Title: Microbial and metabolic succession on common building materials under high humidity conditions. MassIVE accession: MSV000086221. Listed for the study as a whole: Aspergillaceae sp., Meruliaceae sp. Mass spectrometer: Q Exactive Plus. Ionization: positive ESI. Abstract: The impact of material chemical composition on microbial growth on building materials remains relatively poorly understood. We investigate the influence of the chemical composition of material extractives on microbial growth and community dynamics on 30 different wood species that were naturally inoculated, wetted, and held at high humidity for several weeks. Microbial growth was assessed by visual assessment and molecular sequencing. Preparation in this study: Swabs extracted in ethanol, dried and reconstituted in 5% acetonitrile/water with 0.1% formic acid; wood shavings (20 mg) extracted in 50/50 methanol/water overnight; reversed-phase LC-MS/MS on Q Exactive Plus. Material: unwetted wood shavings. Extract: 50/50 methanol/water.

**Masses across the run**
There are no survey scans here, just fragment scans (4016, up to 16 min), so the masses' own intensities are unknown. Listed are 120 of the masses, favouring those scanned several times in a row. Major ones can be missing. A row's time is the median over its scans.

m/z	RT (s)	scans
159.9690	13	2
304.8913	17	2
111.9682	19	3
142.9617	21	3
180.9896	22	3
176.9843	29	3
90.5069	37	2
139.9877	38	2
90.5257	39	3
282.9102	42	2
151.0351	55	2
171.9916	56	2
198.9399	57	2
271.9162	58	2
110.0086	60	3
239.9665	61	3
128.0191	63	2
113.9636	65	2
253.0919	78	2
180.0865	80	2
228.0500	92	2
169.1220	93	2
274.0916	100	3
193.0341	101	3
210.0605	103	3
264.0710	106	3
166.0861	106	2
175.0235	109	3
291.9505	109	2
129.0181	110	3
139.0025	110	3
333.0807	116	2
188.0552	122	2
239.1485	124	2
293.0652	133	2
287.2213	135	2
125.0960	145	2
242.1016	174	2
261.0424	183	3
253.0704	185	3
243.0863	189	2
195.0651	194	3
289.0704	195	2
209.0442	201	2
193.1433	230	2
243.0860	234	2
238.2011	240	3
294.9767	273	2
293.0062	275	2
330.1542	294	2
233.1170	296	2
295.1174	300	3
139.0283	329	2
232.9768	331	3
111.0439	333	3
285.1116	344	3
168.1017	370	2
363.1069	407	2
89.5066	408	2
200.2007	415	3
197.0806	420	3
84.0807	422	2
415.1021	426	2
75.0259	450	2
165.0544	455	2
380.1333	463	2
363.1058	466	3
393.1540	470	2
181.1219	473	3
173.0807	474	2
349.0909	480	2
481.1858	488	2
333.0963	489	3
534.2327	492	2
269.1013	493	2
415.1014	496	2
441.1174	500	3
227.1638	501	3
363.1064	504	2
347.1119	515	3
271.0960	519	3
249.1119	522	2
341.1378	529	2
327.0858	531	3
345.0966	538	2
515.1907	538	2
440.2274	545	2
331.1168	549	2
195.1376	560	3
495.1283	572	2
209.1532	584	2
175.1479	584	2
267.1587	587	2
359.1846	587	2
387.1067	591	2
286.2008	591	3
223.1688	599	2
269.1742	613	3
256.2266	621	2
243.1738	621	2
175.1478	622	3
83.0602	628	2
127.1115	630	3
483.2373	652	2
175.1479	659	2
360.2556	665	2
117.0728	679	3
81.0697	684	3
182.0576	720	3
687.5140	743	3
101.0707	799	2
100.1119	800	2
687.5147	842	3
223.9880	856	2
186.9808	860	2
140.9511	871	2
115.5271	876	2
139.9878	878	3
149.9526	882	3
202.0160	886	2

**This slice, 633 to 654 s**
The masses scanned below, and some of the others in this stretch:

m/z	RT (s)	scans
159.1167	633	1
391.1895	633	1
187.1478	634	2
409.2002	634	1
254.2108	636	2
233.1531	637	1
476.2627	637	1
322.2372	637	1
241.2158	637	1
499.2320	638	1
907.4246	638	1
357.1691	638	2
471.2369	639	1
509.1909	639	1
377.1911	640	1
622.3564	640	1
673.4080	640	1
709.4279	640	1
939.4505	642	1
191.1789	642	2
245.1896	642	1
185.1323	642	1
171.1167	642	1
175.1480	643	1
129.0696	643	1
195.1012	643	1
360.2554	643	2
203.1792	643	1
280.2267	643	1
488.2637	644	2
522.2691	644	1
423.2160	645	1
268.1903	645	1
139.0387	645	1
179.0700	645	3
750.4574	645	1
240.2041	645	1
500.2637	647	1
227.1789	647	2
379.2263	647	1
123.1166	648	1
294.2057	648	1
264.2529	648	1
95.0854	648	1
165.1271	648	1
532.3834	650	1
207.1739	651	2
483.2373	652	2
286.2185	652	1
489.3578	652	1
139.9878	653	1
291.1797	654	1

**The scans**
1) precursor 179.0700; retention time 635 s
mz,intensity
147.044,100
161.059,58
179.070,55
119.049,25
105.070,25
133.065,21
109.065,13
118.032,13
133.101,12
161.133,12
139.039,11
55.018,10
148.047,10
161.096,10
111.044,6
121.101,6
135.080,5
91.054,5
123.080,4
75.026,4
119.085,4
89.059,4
[M+H]+ of C10H10O3. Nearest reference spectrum Coniferyl aldehyde, COc1cc(C=CC=O)ccc1O; the fit is partial, so an isomer is as likely. Belongs to Benzenoids > Phenols.
Assigned peaks:
- m/z 55.018 C3H3O+
- m/z 91.054 C7H7+ (C3H4O3 lost)
- m/z 105.070 C8H9+ (C2H2O3 lost)
- m/z 119.049 C8H7O+ (C2H4O2 lost)
- m/z 133.065 C9H9O+ (CH2O2 lost)
- m/z 147.044 C9H7O2+ (CH4O lost)
- m/z 161.059 C10H9O2+ (H2O lost)
- m/z 179.070 C10H11O3+ precursor

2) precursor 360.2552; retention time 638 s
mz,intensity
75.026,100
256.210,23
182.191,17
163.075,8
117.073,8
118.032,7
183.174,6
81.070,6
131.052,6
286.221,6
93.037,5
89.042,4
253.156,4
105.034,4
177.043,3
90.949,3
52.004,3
By mass alone: 81.070 C6H9+. Tentative formulas, best first: C19H38NO3S+, score 0.46.

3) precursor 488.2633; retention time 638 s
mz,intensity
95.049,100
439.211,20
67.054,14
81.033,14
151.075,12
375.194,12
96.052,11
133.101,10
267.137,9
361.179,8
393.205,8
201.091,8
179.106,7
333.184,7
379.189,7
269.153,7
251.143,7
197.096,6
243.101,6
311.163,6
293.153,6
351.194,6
C27H38NO7+; most likely C27H34O7 as [M+NH4]+. No structure assigned. Likely class: Prenol lipids.
Assigned peaks:
- m/z 67.054 C5H7+
- m/z 81.033 C5H5O+
- m/z 95.049 C6H7O+
- m/z 133.101 C10H13+
- m/z 151.075 C9H11O2+
- m/z 179.106 C11H15O2+
- m/z 197.096 C14H13O+
- m/z 201.091 C13H13O2+
- m/z 243.101 C15H15O3+
- m/z 251.143 C18H19O+
- m/z 267.137 C18H19O2+
- m/z 269.153 C18H21O2+
- m/z 293.153 C20H21O2+
- m/z 311.163 C20H23O3+
- m/z 351.194 C23H27O3+
- m/z 361.179 C24H25O3+
- m/z 375.194 C25H27O3+
- m/z 379.189 C24H27O4+
- m/z 393.205 C25H29O4+
- m/z 439.211 C26H31O6+

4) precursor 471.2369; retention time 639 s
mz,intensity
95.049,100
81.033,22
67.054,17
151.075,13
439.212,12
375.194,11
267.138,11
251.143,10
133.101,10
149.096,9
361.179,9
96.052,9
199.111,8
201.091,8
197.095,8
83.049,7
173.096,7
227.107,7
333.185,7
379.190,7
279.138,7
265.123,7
Appears at about the same time as scan 3, and together they fit one molecule, C27H34O7, as [M+NH4]+ there and [M+H]+ here. [M+H]+ of C27H34O7; probably Methyl angolensate, C=C1C2CCC3(C)C(c4ccoc4)OC(=O)CC13OC1CC(=O)C(C)(C)C(CC(=O)OC)C12C or a near isomer.
Assigned peaks:
- m/z 67.054 C5H7+
- m/z 81.033 C5H5O+
- m/z 83.049 C5H7O+
- m/z 95.049 C6H7O+
- m/z 133.101 C10H13+
- m/z 149.096 C10H13O+
- m/z 151.075 C9H11O2+
- m/z 173.096 C12H13O+
- m/z 197.095 C14H13O+
- m/z 199.111 C14H15O+
- m/z 201.091 C13H13O2+
- m/z 227.107 C15H15O2+
- m/z 251.143 C18H19O+
- m/z 267.138 C18H19O2+
- m/z 279.138 C19H19O2+
- m/z 333.185 C23H25O2+
- m/z 361.179 C24H25O3+
- m/z 375.194 C25H27O3+
- m/z 379.190 C24H27O4+ (C3H8O3 lost)
- m/z 439.212 C26H31O6+ (CH4O lost)
Structure candidates for C27H34O7 [M+H]+, most likely first:
- Methyl angolensate, C=C1C2CCC3(C)C(c4ccoc4)OC(=O)CC13OC1CC(=O)C(C)(C)C(CC(=O)OC)C12C: 0.11
- other: 0.89

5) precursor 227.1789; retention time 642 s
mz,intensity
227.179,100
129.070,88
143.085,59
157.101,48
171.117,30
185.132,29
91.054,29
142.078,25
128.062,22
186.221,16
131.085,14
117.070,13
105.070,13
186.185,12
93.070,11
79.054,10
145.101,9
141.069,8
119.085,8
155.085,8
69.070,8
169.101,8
Ion formula C17H23+; adduct and structure open.
Assigned peaks:
- m/z 69.070 C5H9+
- m/z 79.054 C6H7+
- m/z 91.054 C7H7+
- m/z 93.070 C7H9+
- m/z 105.070 C8H9+
- m/z 117.070 C9H9+
- m/z 119.085 C9H11+
- m/z 128.062 C10H8+•
- m/z 129.070 C10H9+ (C7H14 lost)
- m/z 131.085 C10H11+ (C7H12 lost)
- m/z 141.069 C11H9+ (C6H14 lost)
- m/z 142.078 C11H10+•
- m/z 143.085 C11H11+ (C6H12 lost)
- m/z 145.101 C11H13+ (C6H10 lost)
- m/z 155.085 C12H11+ (C5H12 lost)
- m/z 157.101 C12H13+ (C5H10 lost)
- m/z 169.101 C13H13+ (C4H10 lost)
- m/z 171.117 C13H15+ (C4H8 lost)
- m/z 185.132 C14H17+ (C3H6 lost)
- m/z 227.179 C17H23+ precursor

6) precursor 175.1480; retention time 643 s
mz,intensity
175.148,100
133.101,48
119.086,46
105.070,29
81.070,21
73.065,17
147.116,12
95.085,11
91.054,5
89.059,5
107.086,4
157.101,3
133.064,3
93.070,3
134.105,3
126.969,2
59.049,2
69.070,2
Ion formula C13H19+; adduct and structure open.
Assigned peaks:
- m/z 81.070 C6H9+ (C7H10 lost)
- m/z 91.054 C7H7+ (C6H12 lost)
- m/z 93.070 C7H9+ (C6H10 lost)
- m/z 95.085 C7H11+ (C6H8 lost)
- m/z 105.070 C8H9+ (C5H10 lost)
- m/z 107.086 C8H11+ (C5H8 lost)
- m/z 119.086 C9H11+ (C4H8 lost)
- m/z 133.101 C10H13+ (C3H6 lost)
- m/z 147.116 C11H15+ (C2H4 lost)
- m/z 175.148 C13H19+ precursor

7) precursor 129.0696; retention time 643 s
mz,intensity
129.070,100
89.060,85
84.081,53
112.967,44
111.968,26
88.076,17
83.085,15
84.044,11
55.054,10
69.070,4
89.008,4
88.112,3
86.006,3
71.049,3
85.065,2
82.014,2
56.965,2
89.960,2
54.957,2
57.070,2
Unknown.

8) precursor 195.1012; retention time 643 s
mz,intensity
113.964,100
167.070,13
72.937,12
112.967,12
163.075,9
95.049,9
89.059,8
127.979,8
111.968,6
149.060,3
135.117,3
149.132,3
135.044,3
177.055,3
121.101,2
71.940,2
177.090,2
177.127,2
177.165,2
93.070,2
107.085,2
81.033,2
C11H15O3+; most likely C11H14O3 as [M+H]+. No structure assigned. Much of the strong signal is not assigned to this ion.

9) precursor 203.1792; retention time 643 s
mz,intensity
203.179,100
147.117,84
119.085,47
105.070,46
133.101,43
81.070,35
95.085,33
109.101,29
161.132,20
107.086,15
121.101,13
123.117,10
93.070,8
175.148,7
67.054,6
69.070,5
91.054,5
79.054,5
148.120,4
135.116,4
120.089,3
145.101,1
Ion formula C15H23+; adduct and structure open.
Assigned peaks:
- m/z 67.054 C5H7+
- m/z 69.070 C5H9+
- m/z 79.054 C6H7+
- m/z 81.070 C6H9+
- m/z 91.054 C7H7+
- m/z 93.070 C7H9+
- m/z 95.085 C7H11+
- m/z 105.070 C8H9+ (C7H14 lost)
- m/z 107.086 C8H11+ (C7H12 lost)
- m/z 109.101 C8H13+ (C7H10 lost)
- m/z 119.085 C9H11+ (C6H12 lost)
- m/z 121.101 C9H13+ (C6H10 lost)
- m/z 123.117 C9H15+ (C6H8 lost)
- m/z 133.101 C10H13+ (C5H10 lost)
- m/z 135.116 C10H15+ (C5H8 lost)
- m/z 147.117 C11H15+ (C4H8 lost)
- m/z 161.132 C12H17+ (C3H6 lost)
- m/z 175.148 C13H19+ (C2H4 lost)
- m/z 203.179 C15H23+ precursor

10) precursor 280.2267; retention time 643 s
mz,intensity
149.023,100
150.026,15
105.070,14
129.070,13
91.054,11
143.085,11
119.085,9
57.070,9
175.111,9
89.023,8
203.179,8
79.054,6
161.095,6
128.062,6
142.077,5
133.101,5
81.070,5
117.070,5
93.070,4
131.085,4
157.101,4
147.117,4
Ion formula probably C17H30NO2+. Much of the strong signal is not assigned to this ion.

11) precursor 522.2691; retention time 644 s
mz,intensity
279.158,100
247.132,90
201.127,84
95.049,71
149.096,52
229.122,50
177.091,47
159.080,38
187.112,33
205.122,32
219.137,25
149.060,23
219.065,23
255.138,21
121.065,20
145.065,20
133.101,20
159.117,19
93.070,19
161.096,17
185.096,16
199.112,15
Ion formula probably C27H40NO9+.
Assigned peaks:
- m/z 93.070 C7H9+
- m/z 95.049 C6H7O+
- m/z 121.065 C8H9O+
- m/z 133.101 C10H13+
- m/z 145.065 C10H9O+
- m/z 149.060 C9H9O2+
- m/z 149.096 C10H13O+
- m/z 159.080 C11H11O+
- m/z 159.117 C12H15+
- m/z 161.096 C11H13O+
- m/z 177.091 C11H13O2+
- m/z 185.096 C13H13O+
- m/z 187.112 C13H15O+
- m/z 199.112 C14H15O+
- m/z 201.127 C14H17O+
- m/z 205.122 C13H17O2+
- m/z 219.065 C12H11O4+
- m/z 219.137 C14H19O2+
- m/z 229.122 C15H17O2+
- m/z 247.132 C15H19O3+
- m/z 255.138 C17H19O2+
- m/z 279.158 C16H23O4+

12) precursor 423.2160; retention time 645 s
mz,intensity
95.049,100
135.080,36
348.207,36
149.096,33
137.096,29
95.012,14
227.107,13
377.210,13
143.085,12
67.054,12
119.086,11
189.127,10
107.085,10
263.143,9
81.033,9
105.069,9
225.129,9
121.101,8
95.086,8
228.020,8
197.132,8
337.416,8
Ion formula C26H31O5+; adduct and structure open.
Assigned peaks:
- m/z 67.054 C5H7+
- m/z 81.033 C5H5O+
- m/z 95.012 C5H3O2+
- m/z 95.049 C6H7O+
- m/z 95.086 C7H11+
- m/z 105.069 C8H9+
- m/z 107.085 C8H11+
- m/z 119.086 C9H11+
- m/z 121.101 C9H13+
- m/z 135.080 C9H11O+
- m/z 137.096 C9H13O+
- m/z 143.085 C11H11+
- m/z 149.096 C10H13O+
- m/z 189.127 C13H17O+
- m/z 197.132 C15H17+
- m/z 227.107 C15H15O2+
- m/z 263.143 C19H19O+
- m/z 348.207 C24H28O2+•
- m/z 377.210 C25H29O3+ (CH2O2 lost)

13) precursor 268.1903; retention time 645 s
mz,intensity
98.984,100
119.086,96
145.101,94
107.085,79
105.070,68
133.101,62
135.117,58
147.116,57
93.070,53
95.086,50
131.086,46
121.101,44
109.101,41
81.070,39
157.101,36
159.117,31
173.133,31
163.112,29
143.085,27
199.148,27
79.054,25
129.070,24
C15H26NO3+; most likely C15H22O3 as [M+NH4]+. No structure assigned.
Assigned peaks:
- m/z 79.054 C6H7+
- m/z 81.070 C6H9+
- m/z 93.070 C7H9+
- m/z 95.086 C7H11+
- m/z 105.070 C8H9+
- m/z 107.085 C8H11+
- m/z 109.101 C8H13+
- m/z 119.086 C9H11+
- m/z 121.101 C9H13+
- m/z 129.070 C10H9+
- m/z 131.086 C10H11+
- m/z 133.101 C10H13+
- m/z 135.117 C10H15+
- m/z 143.085 C11H11+
- m/z 145.101 C11H13+
- m/z 147.116 C11H15+
- m/z 157.101 C12H13+
- m/z 159.117 C12H15+
- m/z 163.112 C11H15O+
- m/z 173.133 C13H17+

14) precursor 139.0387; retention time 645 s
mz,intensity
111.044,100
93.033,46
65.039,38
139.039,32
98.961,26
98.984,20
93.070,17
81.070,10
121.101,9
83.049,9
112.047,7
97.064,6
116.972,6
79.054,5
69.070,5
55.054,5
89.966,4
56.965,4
[M+H]+ of C7H6O3; best candidate, uncertain: 3,4-Dihydroxybenzaldehyde, O=Cc1ccc(O)c(O)c1.
Assigned peaks:
- m/z 55.054 C4H7+ (C3O3 lost)
- m/z 65.039 C5H5+ (C2H2O3 lost)
- m/z 83.049 C5H7O+ (C2O2 lost)
- m/z 93.033 C6H5O+ (CH2O2 lost)
- m/z 111.044 C6H7O2+ (CO lost)
- m/z 139.039 C7H7O3+ precursor
Structure candidates for C7H6O3 [M+H]+, most likely first:
- 3,4-Dihydroxybenzaldehyde, O=Cc1ccc(O)c(O)c1: 0.59
- 2,3-Dihydroxybenzaldehyde, O=Cc1cccc(O)c1O: 0.06
- 2,5-Dihydroxybenzaldehyde, O=Cc1cc(O)ccc1O: 0.04
- other: 0.31

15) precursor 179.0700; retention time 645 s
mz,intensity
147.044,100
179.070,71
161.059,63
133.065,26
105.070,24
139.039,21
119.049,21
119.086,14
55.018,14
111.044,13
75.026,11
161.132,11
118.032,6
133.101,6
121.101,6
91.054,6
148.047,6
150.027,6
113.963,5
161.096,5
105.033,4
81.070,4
Formula C10H10O3, ion [M+H]+. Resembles Coniferyl aldehyde (COc1cc(C=CC=O)ccc1O) but not peak for peak; possibly an isomer. Class: Phenols.
Assigned peaks:
- m/z 55.018 C3H3O+
- m/z 91.054 C7H7+ (C3H4O3 lost)
- m/z 105.070 C8H9+ (C2H2O3 lost)
- m/z 119.049 C8H7O+ (C2H4O2 lost)
- m/z 133.065 C9H9O+ (CH2O2 lost)
- m/z 147.044 C9H7O2+ (CH4O lost)
- m/z 161.059 C10H9O2+ (H2O lost)
- m/z 179.070 C10H11O3+ precursor

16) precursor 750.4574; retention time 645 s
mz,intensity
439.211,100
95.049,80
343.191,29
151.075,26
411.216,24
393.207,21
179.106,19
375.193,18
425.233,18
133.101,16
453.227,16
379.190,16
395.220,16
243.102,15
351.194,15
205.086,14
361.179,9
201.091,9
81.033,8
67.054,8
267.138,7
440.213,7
By mass alone: 133.101 C10H13+, 95.049 C6H7O+, 81.033 C5H5O+, 67.054 C5H7+. Tentative formulas, best first: C44H64NO9+, score 0.32.

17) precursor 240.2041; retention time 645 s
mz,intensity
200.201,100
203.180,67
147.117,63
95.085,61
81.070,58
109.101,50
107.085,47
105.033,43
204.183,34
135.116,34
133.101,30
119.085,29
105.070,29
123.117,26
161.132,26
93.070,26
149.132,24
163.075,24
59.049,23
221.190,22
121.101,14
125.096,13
C15H27O2+; most likely C15H26O2 as [M+H]+. No structure assigned. The selected precursor is its M+1 isotope peak.

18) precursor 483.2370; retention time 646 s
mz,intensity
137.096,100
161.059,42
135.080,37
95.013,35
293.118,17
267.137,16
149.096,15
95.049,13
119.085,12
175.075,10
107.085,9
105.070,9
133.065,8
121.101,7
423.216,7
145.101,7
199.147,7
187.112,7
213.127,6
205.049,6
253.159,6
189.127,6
Gedunin, C28H34O7, [M+H]+, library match (level 2). SMILES C1(=O)OC(c2ccoc2)C2(C)CCC3C4(C)C=CC(=O)C(C)(C)C4CC(OC(C)=O)C3(C)C23OC13. Compound class: Lipids and lipid-like molecules / Prenol lipids.
Assigned peaks:
- m/z 95.013 C5H3O2+
- m/z 95.049 C6H7O+
- m/z 105.070 C8H9+
- m/z 107.085 C8H11+
- m/z 119.085 C9H11+
- m/z 121.101 C9H13+
- m/z 133.065 C9H9O+
- m/z 135.080 C9H11O+
- m/z 137.096 C9H13O+
- m/z 145.101 C11H13+
- m/z 149.096 C10H13O+
- m/z 161.059 C10H9O2+
- m/z 175.075 C11H11O2+
- m/z 187.112 C13H15O+
- m/z 189.127 C13H17O+
- m/z 205.049 C11H9O4+
- m/z 213.127 C15H17O+
- m/z 253.159 C18H21O+
- m/z 267.137 C18H19O2+
- m/z 423.216 C26H31O5+ (C2H4O2 lost)

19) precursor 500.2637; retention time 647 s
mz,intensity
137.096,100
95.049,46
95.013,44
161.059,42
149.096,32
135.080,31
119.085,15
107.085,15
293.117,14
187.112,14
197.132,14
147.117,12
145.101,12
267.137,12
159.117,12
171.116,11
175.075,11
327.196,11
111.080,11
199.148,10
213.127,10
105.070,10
Comes out with scan 18, and together they fit one molecule, C28H34O7, as [M+H]+ there and [M+NH4]+ here. Tentatively Gedunin, CC(=O)OC1CC2C(C)(C)C(=O)C=CC2(C)C2CCC3(C)C(c4ccoc4)OC(=O)C4OC43C12C or a related isomer (C28H34O7, [M+NH4]+).
Assigned peaks:
- m/z 95.013 C5H3O2+
- m/z 95.049 C6H7O+
- m/z 105.070 C8H9+
- m/z 107.085 C8H11+
- m/z 111.080 C7H11O+
- m/z 119.085 C9H11+
- m/z 135.080 C9H11O+
- m/z 137.096 C9H13O+
- m/z 145.101 C11H13+
- m/z 147.117 C11H15+
- m/z 149.096 C10H13O+
- m/z 159.117 C12H15+
- m/z 161.059 C10H9O2+
- m/z 171.116 C13H15+
- m/z 175.075 C11H11O2+
- m/z 187.112 C13H15O+
- m/z 197.132 C15H17+
- m/z 199.148 C15H19+
- m/z 213.127 C15H17O+
- m/z 267.137 C18H19O2+
- m/z 293.117 C19H17O3+
- m/z 327.196 C21H27O3+
Structure candidates for C28H34O7 [M+NH4]+, most likely first:
- Gedunin, CC(=O)OC1CC2C(C)(C)C(=O)C=CC2(C)C2CCC3(C)C(c4ccoc4)OC(=O)C4OC43C12C: 0.16
- CC(=O)OC1CC2C(C)(C)C=CC(=O)C2(C)C2CCC3(C)C(c4ccoc4)OC(=O)C4OC43C12C: 0.04
- other: 0.80

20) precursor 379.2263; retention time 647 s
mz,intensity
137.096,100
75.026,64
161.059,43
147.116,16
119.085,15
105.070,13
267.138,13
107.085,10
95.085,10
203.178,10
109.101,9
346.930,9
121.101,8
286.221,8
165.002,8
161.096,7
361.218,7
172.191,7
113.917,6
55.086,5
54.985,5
Ion formula probably C25H31O3+.
Assigned peaks:
- m/z 95.085 C7H11+
- m/z 105.070 C8H9+
- m/z 107.085 C8H11+
- m/z 109.101 C8H13+
- m/z 119.085 C9H11+
- m/z 121.101 C9H13+
- m/z 137.096 C9H13O+
- m/z 147.116 C11H15+
- m/z 161.059 C10H9O2+
- m/z 161.096 C11H13O+
- m/z 203.178 C15H23+
- m/z 267.138 C18H19O2+
Structure candidates for C25H30O3 [M+H]+, most likely first:
- CC1=CC2C(C)(C)CC(=O)CC2(C)CC1COc1ccc2c(c1)CC(=O)C=C2: 0.15
- other: 0.85

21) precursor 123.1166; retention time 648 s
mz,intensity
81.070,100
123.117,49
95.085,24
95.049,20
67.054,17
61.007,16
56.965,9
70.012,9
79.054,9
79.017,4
Ion formula C9H15+; adduct and structure open.
Assigned peaks:
- m/z 67.054 C5H7+ (C4H8 lost)
- m/z 79.054 C6H7+ (C3H8 lost)
- m/z 81.070 C6H9+ (C3H6 lost)
- m/z 95.085 C7H11+ (C2H4 lost)
- m/z 123.117 C9H15+ precursor

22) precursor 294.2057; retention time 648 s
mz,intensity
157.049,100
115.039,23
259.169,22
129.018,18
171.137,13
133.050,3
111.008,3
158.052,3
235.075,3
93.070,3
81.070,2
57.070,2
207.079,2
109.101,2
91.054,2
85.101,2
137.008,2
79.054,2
Ion formula probably C17H28NO3+. Much of the strong signal is not assigned to this ion.

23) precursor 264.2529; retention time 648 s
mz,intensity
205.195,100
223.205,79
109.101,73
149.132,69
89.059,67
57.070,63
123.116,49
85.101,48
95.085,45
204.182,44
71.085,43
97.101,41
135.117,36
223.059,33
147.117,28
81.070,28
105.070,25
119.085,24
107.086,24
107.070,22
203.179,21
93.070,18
C14H34NO3+; most likely C14H30O3 as [M+NH4]+. No structure assigned. Likely class: Organooxygen compounds. A better scan would help confirm this.
Assigned peaks:
- m/z 57.070 C4H9+
- m/z 71.085 C5H11+
- m/z 81.070 C6H9+
- m/z 85.101 C6H13+
- m/z 93.070 C7H9+
- m/z 95.085 C7H11+
- m/z 97.101 C7H13+
- m/z 107.070 C4H11O3+
- m/z 107.086 C8H11+
- m/z 109.101 C8H13+
- m/z 123.116 C9H15+
- m/z 135.117 C10H15+
Structure candidates for C14H30O3 [M+NH4]+, most likely first:
- 2-(2-decoxyethoxy)ethanol, CCCCCCCCCCOCCOCCO: 0.12
- 2-[2-(7-methylnonoxy)ethoxy]ethanol, CCC(C)CCCCCCOCCOCCO: 0.09
- 2-[2-(8-methylnonoxy)ethoxy]ethanol, CC(C)CCCCCCCOCCOCCO: 0.04
- 2-[2-(3-methylnonoxy)ethoxy]ethanol, CCCCCCC(C)CCOCCOCCO: 0.03
- other: 0.72

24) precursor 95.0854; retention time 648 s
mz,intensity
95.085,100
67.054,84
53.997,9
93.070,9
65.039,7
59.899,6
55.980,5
Ion formula C7H11+; adduct and structure open.
Assigned peaks:
- m/z 65.039 C5H5+ (C2H6 lost)
- m/z 67.054 C5H7+ (C2H4 lost)
- m/z 95.085 C7H11+ precursor

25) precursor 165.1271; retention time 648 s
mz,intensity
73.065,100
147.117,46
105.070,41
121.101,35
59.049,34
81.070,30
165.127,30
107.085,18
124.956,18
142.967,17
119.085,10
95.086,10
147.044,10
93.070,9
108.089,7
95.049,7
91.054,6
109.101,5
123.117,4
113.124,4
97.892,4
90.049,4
Ion formula C11H17O+; adduct and structure open. A better scan would help confirm this.
Assigned peaks:
- m/z 59.049 C3H7O+
- m/z 73.065 C4H9O+ (C7H8 lost)
- m/z 81.070 C6H9+ (C5H8O lost)
- m/z 91.054 C7H7+ (C4H10O lost)
- m/z 93.070 C7H9+ (C4H8O lost)
- m/z 95.049 C6H7O+ (C5H10 lost)
- m/z 95.086 C7H11+ (C4H6O lost)
- m/z 105.070 C8H9+ (C3H8O lost)
- m/z 107.085 C8H11+ (C3H6O lost)
- m/z 109.101 C8H13+ (C3H4O lost)
- m/z 119.085 C9H11+ (C2H6O lost)
- m/z 121.101 C9H13+ (C2H4O lost)
- m/z 123.117 C9H15+ (C2H2O lost)
- m/z 147.117 C11H15+ (H2O lost)
- m/z 165.127 C11H17O+ precursor

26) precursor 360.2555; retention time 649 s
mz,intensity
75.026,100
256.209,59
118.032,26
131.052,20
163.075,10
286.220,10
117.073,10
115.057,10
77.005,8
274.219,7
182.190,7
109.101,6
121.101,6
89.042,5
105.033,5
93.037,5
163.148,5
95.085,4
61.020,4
Tentative formulas, best first: C19H38NO3S+, score 0.87. Top candidate: [M+H]+ of C19H37NO3S. If C19H38NO3S+: peaks explained: 286.220 C16H32NOS+, 274.219 C15H32NOS+, 256.209 C15H30NS+, 182.190 C12H24N+, 163.148 C12H19+, 163.075 C10H11O2+, 131.052 C6H11OS+, 121.101 C9H13+, 118.032 C4H8NOS+, 117.073 C6H13S+, 115.057 C6H11S+, 109.101 C8H13+, 105.033 C7H5O+, 95.085 C7H11+, 93.037 C3H9OS+, 89.042 C4H9S+, 77.005 C2H5OS+, 75.026 C3H7S+.

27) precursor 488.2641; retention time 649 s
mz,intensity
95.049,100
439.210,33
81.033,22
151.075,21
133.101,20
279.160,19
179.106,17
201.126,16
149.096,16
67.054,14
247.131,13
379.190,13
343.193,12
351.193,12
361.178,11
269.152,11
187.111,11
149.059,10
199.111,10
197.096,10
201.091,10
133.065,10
Comes out with scan 4, and the two masses fit one molecule, C27H34O7, as [M+H]+ there and [M+NH4]+ here. That would make the ion C27H38NO7+.
Assigned peaks:
- m/z 67.054 C5H7+
- m/z 81.033 C5H5O+
- m/z 95.049 C6H7O+
- m/z 133.065 C9H9O+
- m/z 133.101 C10H13+
- m/z 149.059 C9H9O2+
- m/z 149.096 C10H13O+
- m/z 151.075 C9H11O2+
- m/z 179.106 C11H15O2+
- m/z 187.111 C13H15O+
- m/z 197.096 C14H13O+
- m/z 199.111 C14H15O+
- m/z 201.091 C13H13O2+
- m/z 201.126 C14H17O+
- m/z 279.160 C16H23O4+
- m/z 343.193 C24H25NO+•
- m/z 361.178 C24H25O3+
- m/z 379.190 C24H27O4+
- m/z 439.210 C26H31O6+

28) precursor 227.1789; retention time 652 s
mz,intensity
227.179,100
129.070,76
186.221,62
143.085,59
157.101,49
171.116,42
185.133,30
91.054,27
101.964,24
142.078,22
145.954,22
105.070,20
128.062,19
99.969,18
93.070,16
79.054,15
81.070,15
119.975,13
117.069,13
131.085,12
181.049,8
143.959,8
Ion formula C17H23+; adduct and structure open. A better scan would help confirm this.
Assigned peaks:
- m/z 79.054 C6H7+
- m/z 81.070 C6H9+
- m/z 91.054 C7H7+
- m/z 93.070 C7H9+
- m/z 105.070 C8H9+
- m/z 117.069 C9H9+
- m/z 128.062 C10H8+•
- m/z 129.070 C10H9+ (C7H14 lost)
- m/z 131.085 C10H11+ (C7H12 lost)
- m/z 142.078 C11H10+•
- m/z 143.085 C11H11+ (C6H12 lost)
- m/z 157.101 C12H13+ (C5H10 lost)
- m/z 171.116 C13H15+ (C4H8 lost)
- m/z 185.133 C14H17+ (C3H6 lost)
- m/z 227.179 C17H23+ precursor

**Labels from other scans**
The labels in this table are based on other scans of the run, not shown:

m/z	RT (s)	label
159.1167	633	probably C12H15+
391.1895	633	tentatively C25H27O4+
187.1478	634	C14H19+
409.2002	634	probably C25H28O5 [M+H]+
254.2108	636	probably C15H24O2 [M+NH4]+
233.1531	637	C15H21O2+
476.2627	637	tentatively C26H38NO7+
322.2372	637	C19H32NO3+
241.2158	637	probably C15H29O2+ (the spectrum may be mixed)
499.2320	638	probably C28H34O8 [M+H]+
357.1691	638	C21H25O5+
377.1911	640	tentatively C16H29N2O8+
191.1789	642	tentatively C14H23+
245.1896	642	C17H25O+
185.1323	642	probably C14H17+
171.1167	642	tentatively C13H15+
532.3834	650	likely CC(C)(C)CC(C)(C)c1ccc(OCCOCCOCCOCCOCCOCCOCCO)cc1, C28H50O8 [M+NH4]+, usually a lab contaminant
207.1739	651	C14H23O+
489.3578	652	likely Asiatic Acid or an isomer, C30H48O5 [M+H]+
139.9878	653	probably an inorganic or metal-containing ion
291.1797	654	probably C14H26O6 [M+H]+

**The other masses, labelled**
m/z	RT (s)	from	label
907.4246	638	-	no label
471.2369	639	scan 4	likely Methyl angolensate or an isomer, C27H34O7 [M+H]+
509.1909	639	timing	probably [M+K]+ of the molecule that gives 471.2369 (likely Methyl angolensate or an isomer)
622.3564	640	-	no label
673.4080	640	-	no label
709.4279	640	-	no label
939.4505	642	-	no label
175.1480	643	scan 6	C13H19+
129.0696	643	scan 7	no label
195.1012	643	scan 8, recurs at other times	probably C11H14O3 [M+H]+ (the spectrum may be mixed) (perhaps background, or a peak's tail)
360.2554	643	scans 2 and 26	no label
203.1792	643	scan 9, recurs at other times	C15H23+ (perhaps background, or a peak's tail)
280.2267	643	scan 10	tentatively C17H30NO2+ (the spectrum may be mixed)
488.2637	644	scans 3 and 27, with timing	probably [M+NH4]+ of the molecule that gives 471.2369 (likely Methyl angolensate or an isomer)
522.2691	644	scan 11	tentatively C27H40NO9+
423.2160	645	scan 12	C26H31O5+
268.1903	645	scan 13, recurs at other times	probably C15H22O3 [M+NH4]+ (perhaps background, or a peak's tail)
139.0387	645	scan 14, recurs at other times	tentatively 3,4-Dihydroxybenzaldehyde, C7H6O3 [M+H]+ (perhaps background, or a peak's tail)
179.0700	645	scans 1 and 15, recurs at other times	tentatively Coniferyl aldehyde or an isomer, C10H10O3 [M+H]+ (perhaps background, or a peak's tail)
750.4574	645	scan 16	no label
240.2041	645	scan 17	perhaps an isotope peak of C15H27O2+
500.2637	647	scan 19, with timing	probably [M+NH4]+ of the molecule that gives 483.2373 (putatively Gedunin)
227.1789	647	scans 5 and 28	C17H23+
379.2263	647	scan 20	tentatively C25H31O3+
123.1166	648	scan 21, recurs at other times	C9H15+ (perhaps background, or a peak's tail)
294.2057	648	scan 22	tentatively C17H28NO3+ (the spectrum may be mixed)
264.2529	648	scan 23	probably C14H30O3 [M+NH4]+
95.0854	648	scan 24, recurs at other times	C7H11+ (perhaps background, or a peak's tail)
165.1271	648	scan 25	probably C11H17O+
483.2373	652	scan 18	putatively Gedunin, C28H34O7 [M+H]+
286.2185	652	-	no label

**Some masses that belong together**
- At 639 s, 3 masses probably come from one molecule, likely Methyl angolensate or an isomer (C27H34O7): 471.2369 [M+H]+, 488.2637 [M+NH4]+ and 509.1909 [M+K]+.
- At 652 s, 2 masses probably come from one molecule, putatively Gedunin (C28H34O7): 483.2373 [M+H]+ and 500.2637 [M+NH4]+.